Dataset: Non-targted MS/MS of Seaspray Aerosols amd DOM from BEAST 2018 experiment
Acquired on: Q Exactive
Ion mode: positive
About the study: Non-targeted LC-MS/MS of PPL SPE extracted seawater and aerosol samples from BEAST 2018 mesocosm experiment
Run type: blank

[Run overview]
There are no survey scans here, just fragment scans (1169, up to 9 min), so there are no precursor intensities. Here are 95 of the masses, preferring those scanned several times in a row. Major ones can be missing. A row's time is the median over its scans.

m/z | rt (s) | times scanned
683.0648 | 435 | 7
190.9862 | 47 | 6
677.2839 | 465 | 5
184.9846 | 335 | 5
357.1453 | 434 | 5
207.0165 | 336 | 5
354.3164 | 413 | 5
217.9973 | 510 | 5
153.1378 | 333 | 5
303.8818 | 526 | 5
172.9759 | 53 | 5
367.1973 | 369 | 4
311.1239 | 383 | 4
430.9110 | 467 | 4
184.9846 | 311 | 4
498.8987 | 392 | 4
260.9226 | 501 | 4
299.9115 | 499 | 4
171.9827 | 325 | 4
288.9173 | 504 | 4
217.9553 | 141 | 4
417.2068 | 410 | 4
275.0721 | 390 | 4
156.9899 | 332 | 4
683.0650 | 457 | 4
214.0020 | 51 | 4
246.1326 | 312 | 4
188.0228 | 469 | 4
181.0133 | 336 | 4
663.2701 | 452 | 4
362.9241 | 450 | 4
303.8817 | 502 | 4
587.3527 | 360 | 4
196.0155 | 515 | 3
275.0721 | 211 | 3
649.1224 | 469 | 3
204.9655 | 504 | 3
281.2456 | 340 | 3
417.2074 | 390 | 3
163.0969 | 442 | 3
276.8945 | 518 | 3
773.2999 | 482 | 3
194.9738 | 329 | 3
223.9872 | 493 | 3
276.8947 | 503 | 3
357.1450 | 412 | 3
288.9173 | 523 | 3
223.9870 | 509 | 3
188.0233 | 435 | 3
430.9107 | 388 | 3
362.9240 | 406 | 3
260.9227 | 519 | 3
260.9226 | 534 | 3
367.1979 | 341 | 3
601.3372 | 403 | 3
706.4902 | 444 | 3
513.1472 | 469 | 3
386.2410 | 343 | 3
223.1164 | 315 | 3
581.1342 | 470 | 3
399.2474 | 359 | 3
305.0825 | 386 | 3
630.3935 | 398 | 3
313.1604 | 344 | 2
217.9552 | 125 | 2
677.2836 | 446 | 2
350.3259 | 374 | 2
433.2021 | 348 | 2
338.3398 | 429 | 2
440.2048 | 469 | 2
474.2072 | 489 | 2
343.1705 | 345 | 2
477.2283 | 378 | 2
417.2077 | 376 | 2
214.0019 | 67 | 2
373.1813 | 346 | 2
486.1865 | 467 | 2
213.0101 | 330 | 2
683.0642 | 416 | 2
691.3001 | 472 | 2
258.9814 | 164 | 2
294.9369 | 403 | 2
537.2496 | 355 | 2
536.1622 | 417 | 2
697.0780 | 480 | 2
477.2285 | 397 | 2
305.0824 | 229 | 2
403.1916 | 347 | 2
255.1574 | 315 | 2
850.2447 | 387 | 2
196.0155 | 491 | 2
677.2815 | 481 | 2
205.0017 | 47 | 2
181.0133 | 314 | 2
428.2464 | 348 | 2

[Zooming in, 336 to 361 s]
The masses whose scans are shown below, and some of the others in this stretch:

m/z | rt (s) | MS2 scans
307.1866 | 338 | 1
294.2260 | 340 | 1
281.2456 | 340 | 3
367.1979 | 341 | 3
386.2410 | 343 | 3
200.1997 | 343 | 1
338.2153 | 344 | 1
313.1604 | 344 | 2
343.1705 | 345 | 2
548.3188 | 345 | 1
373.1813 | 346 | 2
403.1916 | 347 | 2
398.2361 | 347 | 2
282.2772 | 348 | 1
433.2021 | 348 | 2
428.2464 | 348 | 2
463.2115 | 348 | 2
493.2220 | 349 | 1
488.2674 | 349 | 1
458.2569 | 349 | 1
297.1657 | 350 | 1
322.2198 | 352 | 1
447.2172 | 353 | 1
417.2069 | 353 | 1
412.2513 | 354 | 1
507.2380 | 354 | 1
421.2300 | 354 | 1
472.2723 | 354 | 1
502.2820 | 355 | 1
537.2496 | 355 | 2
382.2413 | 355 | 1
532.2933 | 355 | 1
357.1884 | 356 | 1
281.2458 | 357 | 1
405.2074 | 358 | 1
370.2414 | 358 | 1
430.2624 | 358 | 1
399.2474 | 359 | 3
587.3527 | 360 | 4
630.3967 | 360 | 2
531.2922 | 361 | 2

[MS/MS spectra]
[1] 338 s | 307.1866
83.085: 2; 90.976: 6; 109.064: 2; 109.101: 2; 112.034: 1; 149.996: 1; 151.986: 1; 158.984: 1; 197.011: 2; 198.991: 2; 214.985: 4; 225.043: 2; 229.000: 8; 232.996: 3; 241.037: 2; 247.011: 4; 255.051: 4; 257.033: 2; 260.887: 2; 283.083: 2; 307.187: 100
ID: Formula: undetermined. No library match.

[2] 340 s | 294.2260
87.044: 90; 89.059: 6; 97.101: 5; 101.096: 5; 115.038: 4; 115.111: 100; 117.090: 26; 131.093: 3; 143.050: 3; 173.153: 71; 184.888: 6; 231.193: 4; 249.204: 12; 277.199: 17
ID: C14H32NO5+; most likely C14H28O5 as [M+NH4]+. No structure assigned. Confidence 0.98.
Assigned peaks: 87.044 C4H7O2+ | 89.059 C4H9O2+ | 97.101 C7H13+ | 101.096 C6H13O+ | 115.038 C5H7O3+ | 115.111 C7H15O+ | 117.090 C6H13O2+ | 173.153 C10H21O2+ | 249.204 C13H29O4+ (loss of CH3NO) | 277.199 C14H29O5+ (loss of NH3)
Possible structures for C14H28O5 [M+NH4]+ (probability): 9% 2-[2-(2-butoxypropoxy)propoxy]propyl formate, CCCCOC(C)COC(C)COC(C)COC=O | 7% CCCCOCC(C)OCC(C)OCC(C)OC=O (in silico) | 3% CCCCOCCCOCCCOCCCOC=O (in silico) | 3% 2-[2-(2-butan-2-yloxypropoxy)propoxy]propyl formate, CCC(C)OC(C)COC(C)COC(C)COC=O | 78% other

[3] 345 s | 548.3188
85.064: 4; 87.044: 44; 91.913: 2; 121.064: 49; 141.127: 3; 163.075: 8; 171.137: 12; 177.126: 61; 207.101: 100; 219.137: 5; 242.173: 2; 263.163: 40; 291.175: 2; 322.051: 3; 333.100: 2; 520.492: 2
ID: [M+NH4]+ of C30H42O8, probably Cc1cc(CCC(=O)OCCOCCOCCOC(=O)CCc2cc(C)c(O)c(C(C)(C)C)c2)ccc1O. Confidence 0.72. Class: Benzene and substituted derivatives.
Assigned peaks: 87.044 C4H7O2+ | 121.064 C8H9O+ | 163.075 C10H11O2+ | 171.137 C10H19O2+ | 177.126 C12H17O+ | 207.101 C12H15O3+ | 219.137 C14H19O2+ | 263.163 C16H23O3+
Possible structures for C30H42O8 [M+NH4]+ (probability): 72% Cc1cc(CCC(=O)OCCOCCOCCOC(=O)CCc2cc(C)c(O)c(C(C)(C)C)c2)ccc1O | 28% other

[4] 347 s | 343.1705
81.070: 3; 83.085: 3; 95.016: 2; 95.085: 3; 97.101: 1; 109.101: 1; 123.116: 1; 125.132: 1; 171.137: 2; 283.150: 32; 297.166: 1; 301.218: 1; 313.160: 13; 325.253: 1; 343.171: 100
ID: C15H28NaO7+; most likely C15H28O7 as [M+Na]+. No structure assigned. Another ion of the same compound would help confirm this. Confidence 0.89.
Assigned peaks: 81.070 C6H9+ | 83.085 C6H11+ | 95.085 C7H11+ | 109.101 C8H13+ | 171.137 C10H19O2+ | 283.150 C13H24NaO5+ (loss of C2H4O2) | 313.160 C14H26NaO6+ (loss of CH2O) | 343.171 precursor

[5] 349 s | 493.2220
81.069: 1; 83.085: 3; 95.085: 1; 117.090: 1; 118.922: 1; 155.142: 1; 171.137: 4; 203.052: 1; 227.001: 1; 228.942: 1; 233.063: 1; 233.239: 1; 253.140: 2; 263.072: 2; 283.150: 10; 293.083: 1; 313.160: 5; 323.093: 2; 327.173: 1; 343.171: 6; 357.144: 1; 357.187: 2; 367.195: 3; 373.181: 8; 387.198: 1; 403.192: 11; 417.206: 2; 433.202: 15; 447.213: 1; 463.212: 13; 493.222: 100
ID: Neutral losses: CH2O to 463.212, C2H4O2 to 433.202, C6H12O6 to 313.160. Ranked ion formulas (unconfirmed): C20H38NaO12+ 0.27. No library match.

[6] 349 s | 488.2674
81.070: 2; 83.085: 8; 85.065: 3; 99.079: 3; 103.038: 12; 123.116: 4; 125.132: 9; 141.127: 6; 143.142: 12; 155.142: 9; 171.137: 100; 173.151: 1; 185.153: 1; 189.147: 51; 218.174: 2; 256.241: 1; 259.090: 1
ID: Ranked ion formulas (unconfirmed): C20H42NO12+ 0.63. If right, neutral C20H38O12, [M+NH4]+. Under C20H42NO12+: assigned ions: 189.147 C10H21O3+, 171.137 C10H19O2+, 155.142 C10H19O+, 143.142 C9H19O+, 141.127 C9H17O+, 125.132 C9H17+, 123.116 C9H15+, 103.038 C4H7O3+, 83.085 C6H11+. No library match.

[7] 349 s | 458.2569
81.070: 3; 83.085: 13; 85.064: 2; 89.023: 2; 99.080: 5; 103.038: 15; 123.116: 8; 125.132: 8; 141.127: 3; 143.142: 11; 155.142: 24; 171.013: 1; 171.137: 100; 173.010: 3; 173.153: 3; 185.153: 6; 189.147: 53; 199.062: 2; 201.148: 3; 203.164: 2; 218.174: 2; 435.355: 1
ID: Ranked ion formulas (unconfirmed): C19H40NO11+ 0.46. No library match.

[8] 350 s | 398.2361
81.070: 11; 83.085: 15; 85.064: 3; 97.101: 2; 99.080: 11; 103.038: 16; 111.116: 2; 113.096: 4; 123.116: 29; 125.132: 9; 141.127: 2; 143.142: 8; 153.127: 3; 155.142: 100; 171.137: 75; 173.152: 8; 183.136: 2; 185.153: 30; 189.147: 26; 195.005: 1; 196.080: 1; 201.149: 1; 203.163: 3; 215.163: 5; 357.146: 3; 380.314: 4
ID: Best ion formula, uncertain: C17H36NO9+. Another ion of the same compound would help confirm this. Confidence 0.69.
Assigned peaks: 81.070 C6H9+ | 83.085 C6H11+ | 99.080 C6H11O+ | 103.038 C4H7O3+ | 113.096 C7H13O+ | 123.116 C9H15+ | 125.132 C9H17+ | 143.142 C9H19O+ | 155.142 C10H19O+ | 171.137 C10H19O2+ | 173.152 C10H21O2+ | 185.153 C11H21O2+ | 189.147 C10H21O3+ | 215.163 C12H23O3+

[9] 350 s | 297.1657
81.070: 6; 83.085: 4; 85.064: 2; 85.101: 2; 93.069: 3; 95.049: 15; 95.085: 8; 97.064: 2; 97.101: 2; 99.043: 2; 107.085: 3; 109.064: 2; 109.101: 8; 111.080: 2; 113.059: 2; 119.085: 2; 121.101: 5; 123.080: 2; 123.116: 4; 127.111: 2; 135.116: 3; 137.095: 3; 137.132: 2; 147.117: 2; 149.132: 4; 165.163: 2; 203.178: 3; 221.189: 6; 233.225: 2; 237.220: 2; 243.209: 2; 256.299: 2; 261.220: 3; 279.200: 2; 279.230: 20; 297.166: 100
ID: Formula: undetermined. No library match.

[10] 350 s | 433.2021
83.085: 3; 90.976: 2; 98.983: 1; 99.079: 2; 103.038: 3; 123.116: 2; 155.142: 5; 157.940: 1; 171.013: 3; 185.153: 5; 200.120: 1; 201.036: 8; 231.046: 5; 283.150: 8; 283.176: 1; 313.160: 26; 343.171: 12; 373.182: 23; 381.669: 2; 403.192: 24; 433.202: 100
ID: Neutral losses: CH2O to 403.192, C2H4O2 to 373.182. Ranked ion formulas (unconfirmed): C18H34NaO10+ 0.25. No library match.

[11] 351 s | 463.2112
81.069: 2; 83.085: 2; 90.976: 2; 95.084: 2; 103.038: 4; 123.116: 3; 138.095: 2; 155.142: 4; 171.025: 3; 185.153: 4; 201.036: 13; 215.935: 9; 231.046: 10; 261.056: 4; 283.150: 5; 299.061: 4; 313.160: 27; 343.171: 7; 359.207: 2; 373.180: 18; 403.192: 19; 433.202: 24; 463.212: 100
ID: Neutral losses: CH2O to 433.202, C2H4O2 to 403.192, C6H12O6 to 283.150. Ranked ion formulas (unconfirmed): C25H35O6S+ 0.11; C19H36NaO11+ 0.09. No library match.

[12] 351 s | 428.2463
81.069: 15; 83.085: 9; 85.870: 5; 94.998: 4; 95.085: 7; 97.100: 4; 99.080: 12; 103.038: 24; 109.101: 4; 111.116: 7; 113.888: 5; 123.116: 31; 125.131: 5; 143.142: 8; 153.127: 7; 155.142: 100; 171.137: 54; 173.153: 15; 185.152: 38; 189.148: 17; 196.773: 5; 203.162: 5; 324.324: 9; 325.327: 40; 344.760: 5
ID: Formula: undetermined. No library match.

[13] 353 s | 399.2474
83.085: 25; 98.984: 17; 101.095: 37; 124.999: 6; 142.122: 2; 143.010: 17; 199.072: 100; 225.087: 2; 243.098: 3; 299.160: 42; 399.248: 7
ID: Neutral formula C18H39O7P ([M+H]+); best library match Tri(butoxyethyl)phosphate, SMILES C(CCC)OCCOP(=O)(OCCOCCCC)OCCOCCCC. (Organic acids and derivatives > Organic phosphoric acids and derivatives).
Assigned peaks: 83.085 C6H11+ | 98.984 H4O4P+ | 101.095 C6H13O+ | 124.999 C2H6O4P+ | 143.010 C2H8O5P+ | 199.072 C6H16O5P+ | 225.087 C8H18O5P+ | 243.098 C8H20O6P+ | 299.160 C12H28O6P+ | 399.248 precursor

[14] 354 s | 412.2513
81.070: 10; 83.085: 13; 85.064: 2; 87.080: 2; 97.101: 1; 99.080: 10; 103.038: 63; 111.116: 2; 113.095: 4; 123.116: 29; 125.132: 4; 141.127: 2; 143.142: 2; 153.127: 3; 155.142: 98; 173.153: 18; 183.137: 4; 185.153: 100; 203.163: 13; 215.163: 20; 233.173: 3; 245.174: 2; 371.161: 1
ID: C18H38NO9+; most likely C18H34O9 as [M+NH4]+. No structure assigned. Confidence 0.96.
Assigned peaks: 81.070 C6H9+ | 83.085 C6H11+ | 99.080 C6H11O+ | 103.038 C4H7O3+ | 123.116 C9H15+ | 125.132 C9H17+ | 155.142 C10H19O+ | 173.153 C10H21O2+ | 183.137 C11H19O2+ | 185.153 C11H21O2+ | 203.163 C11H23O3+ | 215.163 C12H23O3+

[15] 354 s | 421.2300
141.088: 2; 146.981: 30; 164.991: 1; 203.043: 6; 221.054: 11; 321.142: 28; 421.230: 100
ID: Elutes with scan 13, and the two masses fit one molecule, C18H39O7P, as [M+H]+ there and [M+Na]+ here. The ion is then C18H39NaO7P+.
Assigned peaks: 141.088 C6H14NaO2+ | 146.981 C2H5NaO4P+ | 203.043 C6H13NaO4P+ | 221.054 C6H15NaO5P+ | 321.142 C12H27NaO6P+ | 421.230 precursor
Possible structures for C18H39O7P [M+Na]+ (probability): 17% Tri(butoxyethyl)phosphate, CCCCOCCOP(=O)(OCCOCCCC)OCCOCCCC | 83% other

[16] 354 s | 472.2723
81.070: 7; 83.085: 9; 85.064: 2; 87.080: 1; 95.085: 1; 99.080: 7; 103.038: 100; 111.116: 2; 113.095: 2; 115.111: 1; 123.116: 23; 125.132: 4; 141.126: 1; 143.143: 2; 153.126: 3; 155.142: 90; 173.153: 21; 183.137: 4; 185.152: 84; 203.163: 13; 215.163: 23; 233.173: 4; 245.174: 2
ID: C20H42NO11+; most likely C20H38O11 as [M+NH4]+. No structure assigned. Confidence 0.86.
Assigned peaks: 81.070 C6H9+ | 83.085 C6H11+ | 99.080 C6H11O+ | 103.038 C4H7O3+ | 123.116 C9H15+ | 155.142 C10H19O+ | 173.153 C10H21O2+ | 183.137 C11H19O2+ | 185.152 C11H21O2+ | 203.163 C11H23O3+ | 215.163 C12H23O3+

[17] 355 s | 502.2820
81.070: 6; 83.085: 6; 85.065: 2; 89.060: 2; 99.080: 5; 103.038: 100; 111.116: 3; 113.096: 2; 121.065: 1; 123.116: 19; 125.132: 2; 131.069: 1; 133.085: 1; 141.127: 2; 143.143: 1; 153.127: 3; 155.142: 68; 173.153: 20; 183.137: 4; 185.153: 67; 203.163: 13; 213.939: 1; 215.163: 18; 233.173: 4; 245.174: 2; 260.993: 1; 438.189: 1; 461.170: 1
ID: C21H44NO12+; most likely C21H40O12 as [M+NH4]+. No structure assigned. Confidence 0.89.
Assigned peaks: 81.070 C6H9+ | 83.085 C6H11+ | 99.080 C6H11O+ | 103.038 C4H7O3+ | 123.116 C9H15+ | 155.142 C10H19O+ | 173.153 C10H21O2+ | 183.137 C11H19O2+ | 185.153 C11H21O2+ | 203.163 C11H23O3+ | 215.163 C12H23O3+

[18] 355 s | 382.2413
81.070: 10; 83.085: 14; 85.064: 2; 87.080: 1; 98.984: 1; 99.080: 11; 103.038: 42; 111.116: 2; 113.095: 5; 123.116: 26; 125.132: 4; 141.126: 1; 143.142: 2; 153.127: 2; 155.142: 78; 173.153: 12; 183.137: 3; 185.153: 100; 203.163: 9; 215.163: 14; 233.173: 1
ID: C17H36NO8+; most likely C17H32O8 as [M+NH4]+. No structure assigned. Confidence 0.96.
Assigned peaks: 81.070 C6H9+ | 83.085 C6H11+ | 99.080 C6H11O+ | 103.038 C4H7O3+ | 113.095 C7H13O+ | 123.116 C9H15+ | 125.132 C9H17+ | 155.142 C10H19O+ | 173.153 C10H21O2+ | 185.153 C11H21O2+ | 203.163 C11H23O3+ | 215.163 C12H23O3+

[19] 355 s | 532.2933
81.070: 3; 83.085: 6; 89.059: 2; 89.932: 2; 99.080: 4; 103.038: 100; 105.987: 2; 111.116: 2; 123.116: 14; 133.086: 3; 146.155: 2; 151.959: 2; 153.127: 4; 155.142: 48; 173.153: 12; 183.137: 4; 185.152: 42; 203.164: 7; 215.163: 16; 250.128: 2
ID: Ranked ion formulas (unconfirmed): C22H46NO13+ 0.16. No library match.

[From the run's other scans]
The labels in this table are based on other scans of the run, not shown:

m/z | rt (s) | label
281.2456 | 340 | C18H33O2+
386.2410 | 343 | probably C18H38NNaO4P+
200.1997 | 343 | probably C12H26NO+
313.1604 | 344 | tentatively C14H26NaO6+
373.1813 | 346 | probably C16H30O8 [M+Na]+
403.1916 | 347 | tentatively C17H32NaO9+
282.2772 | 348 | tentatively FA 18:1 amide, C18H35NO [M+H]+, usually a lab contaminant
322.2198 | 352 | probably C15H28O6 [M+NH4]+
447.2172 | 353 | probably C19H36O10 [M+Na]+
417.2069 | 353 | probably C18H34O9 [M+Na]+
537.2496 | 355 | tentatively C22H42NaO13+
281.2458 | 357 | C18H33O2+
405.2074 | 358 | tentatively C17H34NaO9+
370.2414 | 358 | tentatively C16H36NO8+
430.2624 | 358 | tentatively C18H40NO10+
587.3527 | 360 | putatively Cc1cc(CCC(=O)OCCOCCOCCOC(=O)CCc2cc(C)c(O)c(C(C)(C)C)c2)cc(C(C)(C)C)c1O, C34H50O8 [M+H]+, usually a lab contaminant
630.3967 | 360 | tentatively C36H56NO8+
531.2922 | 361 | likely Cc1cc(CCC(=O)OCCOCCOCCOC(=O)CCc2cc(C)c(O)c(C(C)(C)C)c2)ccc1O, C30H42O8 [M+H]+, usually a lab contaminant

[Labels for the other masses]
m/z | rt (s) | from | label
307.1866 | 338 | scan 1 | unassigned
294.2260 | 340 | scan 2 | probably C14H28O5 [M+NH4]+
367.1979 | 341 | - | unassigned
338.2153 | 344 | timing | probably [M+NH4]+ of the molecule that gives 343.1705 (C15H28O7)
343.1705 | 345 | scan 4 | probably C15H28O7 [M+Na]+
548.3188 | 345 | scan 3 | likely Cc1cc(CCC(=O)OCCOCCOCCOC(=O)CCc2cc(C)c(O)c(C(C)(C)C)c2)ccc1O, C30H42O8 [M+NH4]+, usually a lab contaminant
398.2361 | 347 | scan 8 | tentatively C17H36NO9+
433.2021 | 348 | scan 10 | unassigned
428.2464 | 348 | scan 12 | unassigned
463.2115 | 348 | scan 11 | unassigned
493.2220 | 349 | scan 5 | unassigned
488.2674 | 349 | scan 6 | unassigned
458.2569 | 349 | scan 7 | unassigned
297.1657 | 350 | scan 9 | unassigned
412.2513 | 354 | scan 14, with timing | probably [M+NH4]+ of the molecule that gives 417.2069 (C18H34O9)
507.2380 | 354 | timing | probably [M+Na]+ of the molecule that gives 502.2820 (C21H40O12)
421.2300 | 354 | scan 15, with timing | probably [M+Na]+ of the molecule that gives 399.2474 (putatively Tri(butoxyethyl)phosphate), usually a lab contaminant
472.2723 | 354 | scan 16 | probably C20H38O11 [M+NH4]+
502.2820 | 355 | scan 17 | probably C21H40O12 [M+NH4]+
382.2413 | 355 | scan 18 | probably C17H32O8 [M+NH4]+
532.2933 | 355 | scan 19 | unassigned
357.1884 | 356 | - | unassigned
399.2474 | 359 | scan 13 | putatively Tri(butoxyethyl)phosphate, C18H39O7P [M+H]+, usually a lab contaminant

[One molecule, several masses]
- At 345 s, 2 masses probably come from one molecule, C15H28O7: 343.1705 [M+Na]+ and 338.2153 [M+NH4]+.
- At 353 s, 2 masses probably come from one molecule, C18H34O9: 417.2069 [M+Na]+ and 412.2513 [M+NH4]+.
- At 355 s, 2 masses probably come from one molecule, C21H40O12: 502.2820 [M+NH4]+ and 507.2380 [M+Na]+.
- At 359 s, 2 masses probably come from one molecule, putatively Tri(butoxyethyl)phosphate (C18H39O7P), usually a lab contaminant: 399.2474 [M+H]+ and 421.2300 [M+Na]+.